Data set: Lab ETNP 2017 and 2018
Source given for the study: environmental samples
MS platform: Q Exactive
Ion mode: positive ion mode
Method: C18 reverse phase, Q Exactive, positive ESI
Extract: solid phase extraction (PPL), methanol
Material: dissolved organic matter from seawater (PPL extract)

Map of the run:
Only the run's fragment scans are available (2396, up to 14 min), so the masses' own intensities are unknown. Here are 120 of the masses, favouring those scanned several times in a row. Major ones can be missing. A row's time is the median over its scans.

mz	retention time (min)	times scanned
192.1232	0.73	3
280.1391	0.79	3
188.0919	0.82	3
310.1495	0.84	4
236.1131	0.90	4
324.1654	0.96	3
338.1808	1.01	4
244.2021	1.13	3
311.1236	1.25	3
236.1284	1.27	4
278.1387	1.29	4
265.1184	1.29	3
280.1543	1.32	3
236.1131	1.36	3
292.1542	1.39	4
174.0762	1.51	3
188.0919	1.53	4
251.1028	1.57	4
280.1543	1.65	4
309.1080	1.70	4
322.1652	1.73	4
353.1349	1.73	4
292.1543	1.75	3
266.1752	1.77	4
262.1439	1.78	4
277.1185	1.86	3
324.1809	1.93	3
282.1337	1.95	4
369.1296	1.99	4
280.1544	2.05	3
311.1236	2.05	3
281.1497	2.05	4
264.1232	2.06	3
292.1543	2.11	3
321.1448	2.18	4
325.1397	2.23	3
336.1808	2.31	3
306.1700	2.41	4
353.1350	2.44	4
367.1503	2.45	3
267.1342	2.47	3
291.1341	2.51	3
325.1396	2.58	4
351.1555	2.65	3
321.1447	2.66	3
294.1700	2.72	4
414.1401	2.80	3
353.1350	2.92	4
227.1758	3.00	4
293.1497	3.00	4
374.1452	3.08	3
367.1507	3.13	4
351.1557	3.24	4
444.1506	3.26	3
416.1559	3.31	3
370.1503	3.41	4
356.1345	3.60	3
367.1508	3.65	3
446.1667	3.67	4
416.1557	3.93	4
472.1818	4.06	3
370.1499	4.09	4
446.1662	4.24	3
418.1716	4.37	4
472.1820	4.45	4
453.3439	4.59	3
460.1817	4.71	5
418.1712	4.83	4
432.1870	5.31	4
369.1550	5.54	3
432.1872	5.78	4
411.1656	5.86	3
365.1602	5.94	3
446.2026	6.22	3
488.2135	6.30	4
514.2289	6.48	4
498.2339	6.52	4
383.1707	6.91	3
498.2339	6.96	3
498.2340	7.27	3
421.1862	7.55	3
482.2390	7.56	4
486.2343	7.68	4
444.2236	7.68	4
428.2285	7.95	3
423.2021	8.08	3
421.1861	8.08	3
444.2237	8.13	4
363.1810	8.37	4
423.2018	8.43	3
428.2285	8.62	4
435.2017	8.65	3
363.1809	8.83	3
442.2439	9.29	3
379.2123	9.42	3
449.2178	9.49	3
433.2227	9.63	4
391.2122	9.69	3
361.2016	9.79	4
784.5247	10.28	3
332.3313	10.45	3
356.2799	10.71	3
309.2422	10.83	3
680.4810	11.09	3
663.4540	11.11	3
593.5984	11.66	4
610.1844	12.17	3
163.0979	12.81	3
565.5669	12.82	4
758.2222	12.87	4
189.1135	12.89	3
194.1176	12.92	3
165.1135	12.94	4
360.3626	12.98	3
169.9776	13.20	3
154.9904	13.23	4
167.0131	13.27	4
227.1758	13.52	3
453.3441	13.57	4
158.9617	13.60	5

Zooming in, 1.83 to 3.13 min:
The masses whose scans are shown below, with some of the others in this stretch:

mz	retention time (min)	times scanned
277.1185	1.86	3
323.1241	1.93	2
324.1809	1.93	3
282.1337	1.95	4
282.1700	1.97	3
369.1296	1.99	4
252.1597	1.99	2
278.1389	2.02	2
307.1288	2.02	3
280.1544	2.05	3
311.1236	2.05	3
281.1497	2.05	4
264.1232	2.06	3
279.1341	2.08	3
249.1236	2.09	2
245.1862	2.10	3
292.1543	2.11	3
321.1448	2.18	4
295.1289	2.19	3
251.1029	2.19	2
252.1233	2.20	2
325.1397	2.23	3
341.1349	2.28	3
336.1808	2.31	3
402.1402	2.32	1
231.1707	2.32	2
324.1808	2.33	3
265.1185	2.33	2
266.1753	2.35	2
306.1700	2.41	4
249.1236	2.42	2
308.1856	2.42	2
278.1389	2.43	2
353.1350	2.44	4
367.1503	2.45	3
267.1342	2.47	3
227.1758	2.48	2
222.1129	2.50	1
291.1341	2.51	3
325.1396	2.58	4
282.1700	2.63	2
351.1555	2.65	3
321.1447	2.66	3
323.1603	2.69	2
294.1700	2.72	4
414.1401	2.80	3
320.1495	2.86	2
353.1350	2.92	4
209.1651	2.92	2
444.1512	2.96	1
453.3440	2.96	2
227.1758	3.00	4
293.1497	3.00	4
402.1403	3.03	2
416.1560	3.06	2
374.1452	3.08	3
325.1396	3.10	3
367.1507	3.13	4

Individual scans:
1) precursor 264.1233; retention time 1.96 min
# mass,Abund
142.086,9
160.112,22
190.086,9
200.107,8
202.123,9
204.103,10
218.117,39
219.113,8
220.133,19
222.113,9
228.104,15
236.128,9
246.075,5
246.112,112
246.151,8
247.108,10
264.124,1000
Ion formula C14H18NO4+; adduct and structure open. Confidence 1.00.
Peaks:
142.086: C7H12NO2+
160.112: C11H14N+
190.086: C11H12NO2+ (loss of C3H6O2)
200.107: C13H14NO+ (loss of CH2O2 + H2O)
202.123: C13H16NO+ (loss of CH2O3)
204.103: C12H14NO2+ (loss of C2H4O2)
218.117: C13H16NO2+ (loss of CH2O2)
220.133: C13H18NO2+ (loss of CO2)
222.113: C12H16NO3+ (loss of C2H2O)
236.128: C13H18NO3+ (loss of CO)
246.112: C14H16NO3+ (loss of H2O)
264.124: C14H18NO4+ (precursor)

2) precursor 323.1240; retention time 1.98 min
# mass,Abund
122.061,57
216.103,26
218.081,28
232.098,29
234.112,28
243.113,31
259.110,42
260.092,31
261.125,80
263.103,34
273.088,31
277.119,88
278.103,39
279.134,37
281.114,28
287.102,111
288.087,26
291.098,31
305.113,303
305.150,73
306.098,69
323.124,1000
Ion formula C15H19N2O6+; adduct and structure open. Confidence 0.99.
Peaks:
122.061: C7H8NO+
216.103: C13H14NO2+
218.081: C12H12NO3+
232.098: C13H14NO3+ (loss of C2H5NO3)
234.112: C13H16NO3+ (loss of C2H3NO3)
243.113: C14H15N2O2+ (loss of CH4O4)
260.092: C14H14NO4+ (loss of CH5NO2)
261.125: C14H17N2O3+ (loss of CH2O3)
263.103: C13H15N2O4+ (loss of C2H4O2)
273.088: C14H13N2O4+
277.119: C14H17N2O4+ (loss of CH2O2)
278.103: C14H16NO5+ (loss of CH3NO)
279.134: C14H19N2O4+ (loss of CO2)
281.114: C13H17N2O5+ (loss of C2H2O)
287.102: C15H15N2O4+ (loss of 2 H2O)
288.087: C15H14NO5+ (loss of H2O + NH3)
291.098: C14H15N2O5+ (loss of CH4O)
305.113: C15H17N2O5+ (loss of H2O)
306.098: C15H16NO6+ (loss of NH3)
323.124: C15H19N2O6+ (precursor)

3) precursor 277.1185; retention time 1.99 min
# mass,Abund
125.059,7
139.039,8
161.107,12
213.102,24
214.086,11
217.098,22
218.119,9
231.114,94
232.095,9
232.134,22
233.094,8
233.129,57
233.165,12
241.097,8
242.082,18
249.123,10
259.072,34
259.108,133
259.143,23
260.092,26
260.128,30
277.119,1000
Ion formula C14H17N2O4+; adduct and structure open. Confidence 1.00.
Peaks:
125.059: C7H9O2+
139.039: C7H7O3+
161.107: C10H13N2+
213.102: C13H13N2O+ (loss of CH2O2 + H2O)
214.086: C13H12NO2+ (loss of CH5NO2)
217.098: C12H13N2O2+ (loss of C2H4O2)
218.119: C13H16NO2+ (loss of CHNO2)
231.114: C13H15N2O2+ (loss of CH2O2)
233.129: C13H17N2O2+ (loss of CO2)
241.097: C14H13N2O2+ (loss of 2 H2O)
242.082: C14H12NO3+ (loss of H2O + NH3)
249.123: C13H17N2O3+ (loss of CO)
259.108: C14H15N2O3+ (loss of H2O)
260.092: C14H14NO4+ (loss of NH3)
277.119: C14H17N2O4+ (precursor)

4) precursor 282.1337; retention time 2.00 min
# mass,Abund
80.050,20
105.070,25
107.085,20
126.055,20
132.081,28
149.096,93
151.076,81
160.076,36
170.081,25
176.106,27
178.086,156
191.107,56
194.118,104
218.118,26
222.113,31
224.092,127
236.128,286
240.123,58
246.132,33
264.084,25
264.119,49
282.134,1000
Likely formula C14H19NO5 ([M+H]+, ion C14H20NO5+). Confidence 0.95. Class: Carboxylic acids and derivatives.
Chance of each structure for C14H19NO5 [M+H]+:
CC(=O)C=CC=C(C)C1CNC(C(=O)O)C1CC(=O)O (in silico) 0.22
something else 0.78
Peaks:
80.050: C5H6N+
105.070: C8H9+
107.085: C8H11+
126.055: C6H8NO2+
132.081: C9H10N+
149.096: C10H13O+
151.076: C9H11O2+
160.076: C10H10NO+
170.081: C8H12NO3+
176.106: C11H14NO+
178.086: C10H12NO2+
191.107: C12H15O2+ (loss of C2H5NO3)
194.118: C11H16NO2+ (loss of C3H4O3)
218.118: C13H16NO2+ (loss of CH2O2 + H2O)
222.113: C12H16NO3+ (loss of C2H4O2)
224.092: C11H14NO4+ (loss of C3H6O)
236.128: C13H18NO3+ (loss of CH2O2)
240.123: C12H18NO4+ (loss of C2H2O)
282.134: C14H20NO5+ (precursor)

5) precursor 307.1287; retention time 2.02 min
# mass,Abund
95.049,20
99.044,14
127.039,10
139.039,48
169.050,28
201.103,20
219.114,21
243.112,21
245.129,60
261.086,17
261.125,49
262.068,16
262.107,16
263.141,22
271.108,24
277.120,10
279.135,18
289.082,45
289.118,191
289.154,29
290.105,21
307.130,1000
Ion formula C15H19N2O5+; adduct and structure open. Confidence 1.00.
Peaks:
95.049: C6H7O+
99.044: C5H7O2+
127.039: C6H7O3+
139.039: C7H7O3+
169.050: C8H9O4+
201.103: C12H13N2O+
219.114: C12H15N2O2+ (loss of C3H4O3)
243.112: C14H15N2O2+ (loss of CH2O2 + H2O)
245.129: C14H17N2O2+ (loss of CH2O3)
261.086: C13H13N2O4+ (loss of C2H6O)
261.125: C14H17N2O3+ (loss of CH2O2)
262.107: C14H16NO4+ (loss of CH3NO)
271.108: C15H15N2O3+ (loss of 2 H2O)
279.135: C14H19N2O4+ (loss of CO)
289.118: C15H17N2O4+ (loss of H2O)
307.130: C15H19N2O5+ (precursor)

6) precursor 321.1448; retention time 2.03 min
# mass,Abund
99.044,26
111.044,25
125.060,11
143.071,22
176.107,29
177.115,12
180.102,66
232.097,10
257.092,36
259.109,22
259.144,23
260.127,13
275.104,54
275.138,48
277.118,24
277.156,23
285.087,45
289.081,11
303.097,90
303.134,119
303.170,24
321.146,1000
Ion formula C16H21N2O5+; adduct and structure open. Confidence 0.98.
Peaks:
99.044: C5H7O2+
111.044: C6H7O2+
125.060: C7H9O2+
143.071: C7H11O3+
176.107: C11H14NO+
177.115: C11H15NO+•
180.102: C10H14NO2+
232.097: C13H14NO3+ (loss of C3H7NO2)
257.092: C14H13N2O3+
259.109: C14H15N2O3+ (loss of C2H6O2)
259.144: C15H19N2O2+ (loss of CH2O3)
260.127: C15H18NO3+ (loss of CH3NO2)
275.104: C14H15N2O4+ (loss of C2H6O)
275.138: C15H19N2O3+ (loss of CH2O2)
277.118: C14H17N2O4+ (loss of C2H4O)
277.156: C15H21N2O3+ (loss of CO2)
303.134: C16H19N2O4+ (loss of H2O)
321.146: C16H21N2O5+ (precursor)

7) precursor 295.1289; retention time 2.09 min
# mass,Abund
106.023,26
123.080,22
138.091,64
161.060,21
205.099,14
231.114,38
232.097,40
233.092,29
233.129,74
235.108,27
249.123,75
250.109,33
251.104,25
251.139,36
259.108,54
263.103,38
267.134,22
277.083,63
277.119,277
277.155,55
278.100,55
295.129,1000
Ion formula C14H19N2O5+; adduct and structure open. Confidence 1.00.
Peaks:
123.080: C8H11O+
138.091: C8H12NO+
161.060: C10H9O2+
231.114: C13H15N2O2+ (loss of CH2O2 + H2O)
232.097: C13H14NO3+ (loss of CH5NO2)
233.092: C12H13N2O3+ (loss of C2H6O2)
233.129: C13H17N2O2+ (loss of CH2O3)
235.108: C12H15N2O3+ (loss of C2H4O2)
249.123: C13H17N2O3+ (loss of CH2O2)
250.109: C13H16NO4+ (loss of CH3NO)
251.139: C13H19N2O3+ (loss of CO2)
259.108: C14H15N2O3+ (loss of 2 H2O)
263.103: C13H15N2O4+ (loss of CH4O)
267.134: C13H19N2O4+ (loss of CO)
277.119: C14H17N2O4+ (loss of H2O)
295.129: C14H19N2O5+ (precursor)

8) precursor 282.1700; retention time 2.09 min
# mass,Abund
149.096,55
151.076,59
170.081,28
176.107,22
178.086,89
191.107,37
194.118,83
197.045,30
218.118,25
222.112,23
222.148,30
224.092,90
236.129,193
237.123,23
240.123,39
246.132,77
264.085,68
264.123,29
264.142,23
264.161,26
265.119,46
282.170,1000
Likely formula C15H23NO4 ([M+H]+, ion C15H24NO4+). Confidence 0.89.
Peaks:
149.096: C10H13O+
151.076: C9H11O2+
170.081: C8H12NO3+
176.107: C11H14NO+
178.086: C10H12NO2+
191.107: C12H15O2+ (loss of C3H9NO2)
194.118: C11H16NO2+ (loss of C4H8O2)
218.118: C13H16NO2+
222.112: C12H16NO3+ (loss of C3H8O)
222.148: C13H20NO2+ (loss of C2H4O2)
224.092: C11H14NO4+ (loss of C4H10)
236.129: C13H18NO3+ (loss of C2H6O)
240.123: C12H18NO4+ (loss of C3H6)
264.161: C15H22NO3+ (loss of H2O)
282.170: C15H24NO4+ (precursor)

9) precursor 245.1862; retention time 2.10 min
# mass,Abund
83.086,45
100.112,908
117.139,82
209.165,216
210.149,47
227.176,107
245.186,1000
Likely formula C12H24N2O3 ([M+H]+, ion C12H25N2O3+). Confidence 0.99.
Chance of each structure for C12H24N2O3 [M+H]+:
6-(6-aminohexylamino)-6-oxohexanoic acid, NCCCCCCNC(=O)CCCCC(=O)O (in silico) 0.22
something else 0.78
Peaks:
83.086: C6H11+
100.112: C6H14N+
117.139: C6H17N2+
209.165: C12H21N2O+ (loss of 2 H2O)
210.149: C12H20NO2+ (loss of H2O + NH3)
227.176: C12H23N2O2+ (loss of H2O)
245.186: C12H25N2O3+ (precursor)

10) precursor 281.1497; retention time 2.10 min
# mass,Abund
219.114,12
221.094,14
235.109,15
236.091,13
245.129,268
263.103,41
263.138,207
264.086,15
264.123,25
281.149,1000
Ion formula C14H21N2O4+; adduct and structure open. Confidence 0.99.
Peaks:
236.091: C12H14NO4+ (loss of C2H7N)
245.129: C14H17N2O2+ (loss of 2 H2O)
263.138: C14H19N2O3+ (loss of H2O)
264.123: C14H18NO4+ (loss of NH3)
281.149: C14H21N2O4+ (precursor)

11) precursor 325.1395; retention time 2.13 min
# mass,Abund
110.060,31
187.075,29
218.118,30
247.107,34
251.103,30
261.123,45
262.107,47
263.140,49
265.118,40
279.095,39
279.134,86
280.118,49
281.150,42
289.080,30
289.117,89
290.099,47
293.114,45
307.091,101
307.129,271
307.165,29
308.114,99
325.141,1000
Ion formula C15H21N2O6+; adduct and structure open. Confidence 0.99.
Peaks:
110.060: C6H8NO+
187.075: C12H11O2+
218.118: C13H16NO2+
247.107: C13H15N2O3+ (loss of C2H6O3)
251.103: C12H15N2O4+ (loss of C3H6O2)
261.123: C14H17N2O3+ (loss of CH2O2 + H2O)
262.107: C14H16NO4+ (loss of CH5NO2)
263.140: C14H19N2O3+ (loss of CH2O3)
265.118: C13H17N2O4+ (loss of C2H4O2)
279.134: C14H19N2O4+ (loss of CH2O2)
280.118: C14H18NO5+ (loss of CH3NO)
281.150: C14H21N2O4+ (loss of CO2)
289.117: C15H17N2O4+ (loss of 2 H2O)
293.114: C14H17N2O5+ (loss of CH4O)
307.129: C15H19N2O5+ (loss of H2O)
308.114: C15H18NO6+ (loss of NH3)
325.141: C15H21N2O6+ (precursor)

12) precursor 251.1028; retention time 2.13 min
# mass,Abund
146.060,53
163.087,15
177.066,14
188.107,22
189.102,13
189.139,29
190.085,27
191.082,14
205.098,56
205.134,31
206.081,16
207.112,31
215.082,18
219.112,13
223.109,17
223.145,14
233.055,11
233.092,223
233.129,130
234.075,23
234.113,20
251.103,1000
Ion formula C12H15N2O4+; adduct and structure open. Confidence 0.98.
Peaks:
146.060: C9H8NO+
163.087: C9H11N2O+ (loss of C3H4O3)
177.066: C9H9N2O2+ (loss of C3H6O2)
189.102: C11H13N2O+ (loss of CH2O3)
190.085: C11H12NO2+ (loss of CH3NO2)
191.082: C10H11N2O2+ (loss of C2H4O2)
205.098: C11H13N2O2+ (loss of CH2O2)
206.081: C11H12NO3+ (loss of CH3NO)
215.082: C12H11N2O2+ (loss of 2 H2O)
223.109: C11H15N2O3+ (loss of CO)
233.092: C12H13N2O3+ (loss of H2O)
251.103: C12H15N2O4+ (precursor)

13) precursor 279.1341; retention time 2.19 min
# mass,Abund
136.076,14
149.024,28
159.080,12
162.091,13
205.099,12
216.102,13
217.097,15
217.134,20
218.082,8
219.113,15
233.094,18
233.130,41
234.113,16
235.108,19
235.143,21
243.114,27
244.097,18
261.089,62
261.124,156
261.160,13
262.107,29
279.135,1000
Ion formula C14H19N2O4+; adduct and structure open. Confidence 0.95.
Peaks:
136.076: C8H10NO+
149.024: C8H5O3+
159.080: C11H11O+
162.091: C10H12NO+
216.102: C13H14NO2+ (loss of CH5NO2)
217.097: C12H13N2O2+ (loss of C2H6O2)
217.134: C13H17N2O+ (loss of CH2O3)
218.082: C12H12NO3+ (loss of C2H7NO)
219.113: C12H15N2O2+ (loss of C2H4O2)
234.113: C13H16NO3+ (loss of CH3NO)
235.108: C12H15N2O3+ (loss of C2H4O)
235.143: C13H19N2O2+ (loss of CO2)
243.114: C14H15N2O2+ (loss of 2 H2O)
244.097: C14H14NO3+ (loss of H2O + NH3)
261.124: C14H17N2O3+ (loss of H2O)
262.107: C14H16NO4+ (loss of NH3)
279.135: C14H19N2O4+ (precursor)

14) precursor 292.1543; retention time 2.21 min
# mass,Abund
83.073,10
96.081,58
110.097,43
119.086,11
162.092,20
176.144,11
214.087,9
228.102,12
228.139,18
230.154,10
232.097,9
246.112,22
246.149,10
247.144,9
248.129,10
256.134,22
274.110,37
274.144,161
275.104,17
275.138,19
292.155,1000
Likely formula C16H21NO4 ([M+H]+, ion C16H22NO4+). Confidence 0.94.
Peaks:
96.081: C6H10N+
110.097: C7H12N+
119.086: C9H11+
162.092: C10H12NO+
176.144: C12H18N+
214.087: C13H12NO2+
228.102: C14H14NO2+
228.139: C15H18NO+ (loss of CH2O2 + H2O)
230.154: C15H20NO+ (loss of CH2O3)
232.097: C13H14NO3+ (loss of C3H8O)
246.112: C14H16NO3+ (loss of C2H6O)
246.149: C15H20NO2+ (loss of CH2O2)
248.129: C14H18NO3+ (loss of C2H4O)
256.134: C16H18NO2+ (loss of 2 H2O)
274.144: C16H20NO3+ (loss of H2O)
292.155: C16H22NO4+ (precursor)

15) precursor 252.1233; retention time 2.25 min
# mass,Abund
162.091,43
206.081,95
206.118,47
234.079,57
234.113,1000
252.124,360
Likely formula C13H17NO4 ([M+H]+, ion C13H18NO4+). Confidence 0.93.
Peaks:
162.091: C10H12NO+ (loss of C3H6O3)
206.081: C11H12NO3+ (loss of C2H6O)
206.118: C12H16NO2+ (loss of CH2O2)
234.113: C13H16NO3+ (loss of H2O)
252.124: C13H18NO4+ (precursor)

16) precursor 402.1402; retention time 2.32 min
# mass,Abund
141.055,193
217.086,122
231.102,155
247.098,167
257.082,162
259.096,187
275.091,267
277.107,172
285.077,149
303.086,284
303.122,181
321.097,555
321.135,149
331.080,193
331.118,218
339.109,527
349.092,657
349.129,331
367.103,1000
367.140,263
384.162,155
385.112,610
Likely formula C17H20O10 ([M+NH4]+, ion C17H24NO10+). Confidence 0.97.
Peaks:
141.055: C7H9O3+
217.086: C13H13O3+
231.102: C14H15O3+
257.082: C15H13O4+
259.096: C15H15O4+
275.091: C15H15O5+
277.107: C15H17O5+
285.077: C16H13O5+
303.086: C16H15O6+
321.097: C16H17O7+
331.080: C17H15O7+
339.109: C16H19O8+ (loss of CH5NO2)
349.092: C17H17O8+ (loss of 2 H2O + NH3)
367.103: C17H19O9+ (loss of H2O + NH3)
385.112: C17H21O10+ (loss of NH3)

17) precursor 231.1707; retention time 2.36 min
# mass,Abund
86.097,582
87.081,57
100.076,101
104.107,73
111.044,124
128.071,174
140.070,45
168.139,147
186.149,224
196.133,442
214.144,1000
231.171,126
Likely formula C11H22N2O3 ([M+H]+, ion C11H23N2O3+). Confidence 0.73. Class: Fatty Acyls.
Chance of each structure for C11H22N2O3 [M+H]+:
NC(=O)CCCCC(=O)NCCCCCO (in silico) 0.14
something else 0.86
Peaks:
86.097: C5H12N+
87.081: C5H11O+
100.076: C5H10NO+
104.107: C5H14NO+
111.044: C6H7O2+
128.071: C6H10NO2+
168.139: C10H18NO+ (loss of CH5NO2)
186.149: C10H20NO2+ (loss of CH3NO)
196.133: C11H18NO2+ (loss of H2O + NH3)
214.144: C11H20NO3+ (loss of NH3)
231.171: C11H23N2O3+ (precursor)

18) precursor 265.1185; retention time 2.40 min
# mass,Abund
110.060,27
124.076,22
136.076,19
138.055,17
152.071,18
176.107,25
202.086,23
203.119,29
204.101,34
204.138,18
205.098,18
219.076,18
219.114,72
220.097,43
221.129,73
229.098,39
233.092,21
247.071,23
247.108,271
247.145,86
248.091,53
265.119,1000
Ion formula C13H17N2O4+; adduct and structure open. Confidence 0.99.
Peaks:
110.060: C6H8NO+
124.076: C7H10NO+
136.076: C8H10NO+
138.055: C7H8NO2+
152.071: C8H10NO2+
176.107: C11H14NO+ (loss of C2H3NO3)
202.086: C12H12NO2+ (loss of CH5NO2)
204.101: C12H14NO2+ (loss of CH3NO2)
205.098: C11H13N2O2+ (loss of C2H4O2)
219.076: C11H11N2O3+ (loss of C2H6O)
220.097: C12H14NO3+ (loss of CH3NO)
221.129: C12H17N2O2+ (loss of CO2)
229.098: C13H13N2O2+ (loss of 2 H2O)
233.092: C12H13N2O3+ (loss of CH4O)
247.108: C13H15N2O3+ (loss of H2O)
248.091: C13H14NO4+ (loss of NH3)
265.119: C13H17N2O4+ (precursor)

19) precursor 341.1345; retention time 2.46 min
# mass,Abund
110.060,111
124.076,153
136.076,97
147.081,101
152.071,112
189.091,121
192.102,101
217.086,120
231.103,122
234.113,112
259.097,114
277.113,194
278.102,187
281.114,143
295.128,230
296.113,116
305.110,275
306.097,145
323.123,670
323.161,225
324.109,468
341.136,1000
Ion formula C15H21N2O7+; adduct and structure open. Confidence 0.99.
Peaks:
110.060: C6H8NO+
124.076: C7H10NO+
136.076: C8H10NO+
147.081: C10H11O+
152.071: C8H10NO2+
189.091: C12H13O2+
192.102: C11H14NO2+
217.086: C13H13O3+
231.103: C14H15O3+
234.113: C13H16NO3+
278.102: C14H16NO5+ (loss of CH5NO2)
281.114: C13H17N2O5+ (loss of C2H4O2)
295.128: C14H19N2O5+ (loss of CH2O2)
296.113: C14H18NO6+ (loss of CH3NO)
306.097: C15H16NO6+ (loss of H2O + NH3)
323.123: C15H19N2O6+ (loss of H2O)
324.109: C15H18NO7+ (loss of NH3)
341.136: C15H21N2O7+ (precursor)

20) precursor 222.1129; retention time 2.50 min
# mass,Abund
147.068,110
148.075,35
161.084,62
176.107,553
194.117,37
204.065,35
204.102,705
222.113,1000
Likely formula C12H15NO3 ([M+H]+, ion C12H16NO3+). Confidence 0.92.
Peaks:
147.068: C9H9NO+•
148.075: C9H10NO+ (loss of C3H6O2)
176.107: C11H14NO+ (loss of CH2O2)
194.117: C11H16NO2+ (loss of CO)
204.102: C12H14NO2+ (loss of H2O)
222.113: C12H16NO3+ (precursor)

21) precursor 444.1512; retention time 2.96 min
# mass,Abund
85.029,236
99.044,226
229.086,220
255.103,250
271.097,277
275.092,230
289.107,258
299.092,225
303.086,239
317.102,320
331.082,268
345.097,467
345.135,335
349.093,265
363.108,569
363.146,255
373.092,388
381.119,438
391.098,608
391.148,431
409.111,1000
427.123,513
Ion formula C19H26NO11+; adduct and structure open. Confidence 1.00.
Peaks:
85.029: C4H5O2+
99.044: C5H7O2+
229.086: C14H13O3+
255.103: C16H15O3+
271.097: C16H15O4+
275.092: C15H15O5+
289.107: C16H17O5+
299.092: C17H15O5+
303.086: C16H15O6+
317.102: C17H17O6+
331.082: C17H15O7+
345.097: C18H17O7+
349.093: C17H17O8+
363.108: C18H19O8+
373.092: C19H17O8+
381.119: C18H21O9+ (loss of CH5NO2)
391.148: C16H25NO10+•
409.111: C19H21O10+ (loss of H2O + NH3)
427.123: C19H23O11+ (loss of NH3)

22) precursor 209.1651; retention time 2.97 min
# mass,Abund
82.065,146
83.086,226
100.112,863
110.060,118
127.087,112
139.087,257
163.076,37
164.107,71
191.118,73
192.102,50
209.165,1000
Ion formula C12H21N2O+; adduct and structure open. Confidence 1.00.
Peaks:
82.065: C5H8N+
83.086: C6H11+
100.112: C6H14N+
110.060: C6H8NO+ (loss of C6H13N)
127.087: C6H11N2O+ (loss of C6H10)
139.087: C7H11N2O+ (loss of C5H10)
164.107: C10H14NO+ (loss of C2H7N)
209.165: C12H21N2O+ (precursor)

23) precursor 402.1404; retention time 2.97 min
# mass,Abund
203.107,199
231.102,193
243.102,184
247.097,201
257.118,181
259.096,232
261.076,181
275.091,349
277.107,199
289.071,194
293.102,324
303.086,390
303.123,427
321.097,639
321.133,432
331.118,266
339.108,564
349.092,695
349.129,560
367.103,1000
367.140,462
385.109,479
Likely formula C17H20O10 ([M+NH4]+, ion C17H24NO10+). Confidence 0.97.
Peaks:
203.107: C13H15O2+
231.102: C14H15O3+
243.102: C15H15O3+
247.097: C14H15O4+
257.118: C16H17O3+
259.096: C15H15O4+
261.076: C14H13O5+
275.091: C15H15O5+
277.107: C15H17O5+
289.071: C15H13O6+
293.102: C15H17O6+
303.086: C16H15O6+
321.097: C16H17O7+
339.108: C16H19O8+ (loss of CH5NO2)
349.092: C17H17O8+ (loss of 2 H2O + NH3)
367.103: C17H19O9+ (loss of H2O + NH3)

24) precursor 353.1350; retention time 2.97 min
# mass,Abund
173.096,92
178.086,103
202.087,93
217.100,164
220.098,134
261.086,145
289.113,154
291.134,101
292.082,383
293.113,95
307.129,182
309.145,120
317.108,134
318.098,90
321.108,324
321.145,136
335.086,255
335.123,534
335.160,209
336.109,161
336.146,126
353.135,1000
Best ion formula, uncertain: C16H21N2O7+. Confidence 0.88.
Peaks:
173.096: C12H13O+
178.086: C10H12NO2+
202.087: C12H12NO2+
220.098: C12H14NO3+
261.086: C13H13N2O4+ (loss of C3H8O3)
291.134: C15H19N2O4+ (loss of CH2O3)
292.082: C14H14NO6+ (loss of C2H7NO)
293.113: C14H17N2O5+ (loss of C2H4O2)
307.129: C15H19N2O5+ (loss of CH2O2)
309.145: C15H21N2O5+ (loss of CO2)
318.098: C16H16NO6+ (loss of H2O + NH3)
321.108: C15H17N2O6+ (loss of CH4O)
335.123: C16H19N2O6+ (loss of H2O)
336.109: C16H18NO7+ (loss of NH3)
353.135: C16H21N2O7+ (precursor)

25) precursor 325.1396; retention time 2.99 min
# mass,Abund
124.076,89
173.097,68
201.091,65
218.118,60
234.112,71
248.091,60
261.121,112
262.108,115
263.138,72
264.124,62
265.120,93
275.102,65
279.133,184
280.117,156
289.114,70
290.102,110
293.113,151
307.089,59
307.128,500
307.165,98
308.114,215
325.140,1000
Ion formula C15H21N2O6+; adduct and structure open. Confidence 1.00.
Peaks:
124.076: C7H10NO+
173.097: C12H13O+
201.091: C13H13O2+
218.118: C13H16NO2+
234.112: C13H16NO3+ (loss of C2H5NO3)
248.091: C13H14NO4+ (loss of C2H7NO2)
262.108: C14H16NO4+ (loss of CH5NO2)
263.138: C14H19N2O3+ (loss of CH2O3)
264.124: C14H18NO4+ (loss of CH3NO2)
265.120: C13H17N2O4+ (loss of C2H4O2)
275.102: C14H15N2O4+
279.133: C14H19N2O4+ (loss of CH2O2)
280.117: C14H18NO5+ (loss of CH3NO)
290.102: C15H16NO5+ (loss of H2O + NH3)
293.113: C14H17N2O5+ (loss of CH4O)
307.128: C15H19N2O5+ (loss of H2O)
308.114: C15H18NO6+ (loss of NH3)
325.140: C15H21N2O6+ (precursor)

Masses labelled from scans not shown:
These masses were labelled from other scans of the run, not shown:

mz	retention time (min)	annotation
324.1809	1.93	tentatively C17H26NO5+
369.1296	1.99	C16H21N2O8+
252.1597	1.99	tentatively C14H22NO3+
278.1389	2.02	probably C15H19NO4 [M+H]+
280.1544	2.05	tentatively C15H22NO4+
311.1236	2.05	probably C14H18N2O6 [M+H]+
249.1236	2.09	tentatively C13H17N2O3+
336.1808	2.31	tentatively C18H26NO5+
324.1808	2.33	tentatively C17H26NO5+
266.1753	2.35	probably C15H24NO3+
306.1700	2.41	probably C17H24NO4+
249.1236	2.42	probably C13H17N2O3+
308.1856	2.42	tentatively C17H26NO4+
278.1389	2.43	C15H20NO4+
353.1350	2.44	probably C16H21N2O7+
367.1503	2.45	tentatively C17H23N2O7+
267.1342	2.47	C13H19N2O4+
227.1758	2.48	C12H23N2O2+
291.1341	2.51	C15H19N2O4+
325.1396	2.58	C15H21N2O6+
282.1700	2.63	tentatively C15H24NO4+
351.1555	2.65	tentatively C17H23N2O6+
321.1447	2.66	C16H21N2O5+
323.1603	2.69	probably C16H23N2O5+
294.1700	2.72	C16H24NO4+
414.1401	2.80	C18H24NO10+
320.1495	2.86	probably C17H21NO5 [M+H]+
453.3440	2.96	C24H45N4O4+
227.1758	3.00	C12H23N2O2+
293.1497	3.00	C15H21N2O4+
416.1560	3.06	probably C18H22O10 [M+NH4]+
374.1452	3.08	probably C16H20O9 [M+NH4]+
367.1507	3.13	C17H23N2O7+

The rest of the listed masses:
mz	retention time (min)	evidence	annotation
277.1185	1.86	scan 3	C14H17N2O4+
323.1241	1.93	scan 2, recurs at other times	C15H19N2O6+ (perhaps background, or a peak's tail)
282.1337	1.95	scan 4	probably C14H19NO5 [M+H]+
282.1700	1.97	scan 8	probably C15H23NO4 [M+H]+
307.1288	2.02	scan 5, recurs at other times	C15H19N2O5+ (perhaps background, or a peak's tail)
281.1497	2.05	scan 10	C14H21N2O4+
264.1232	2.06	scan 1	C14H18NO4+
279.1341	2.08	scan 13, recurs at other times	C14H19N2O4+ (perhaps background, or a peak's tail)
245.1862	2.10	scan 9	probably C12H24N2O3 [M+H]+
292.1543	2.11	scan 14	probably C16H21NO4 [M+H]+
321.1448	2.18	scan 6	C16H21N2O5+
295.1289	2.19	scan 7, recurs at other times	C14H19N2O5+ (perhaps background, or a peak's tail)
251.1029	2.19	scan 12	C12H15N2O4+
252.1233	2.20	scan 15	probably C13H17NO4 [M+H]+
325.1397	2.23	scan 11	C15H21N2O6+
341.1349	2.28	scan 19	C15H21N2O7+
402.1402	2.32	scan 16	probably C17H20O10 [M+NH4]+
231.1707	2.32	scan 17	probably C11H22N2O3 [M+H]+
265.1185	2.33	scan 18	C13H17N2O4+
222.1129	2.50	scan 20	probably C12H15NO3 [M+H]+
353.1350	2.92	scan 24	tentatively C16H21N2O7+
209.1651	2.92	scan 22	C12H21N2O+
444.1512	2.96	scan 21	C19H26NO11+
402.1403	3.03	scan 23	probably C17H20O10 [M+NH4]+
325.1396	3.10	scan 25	C15H21N2O6+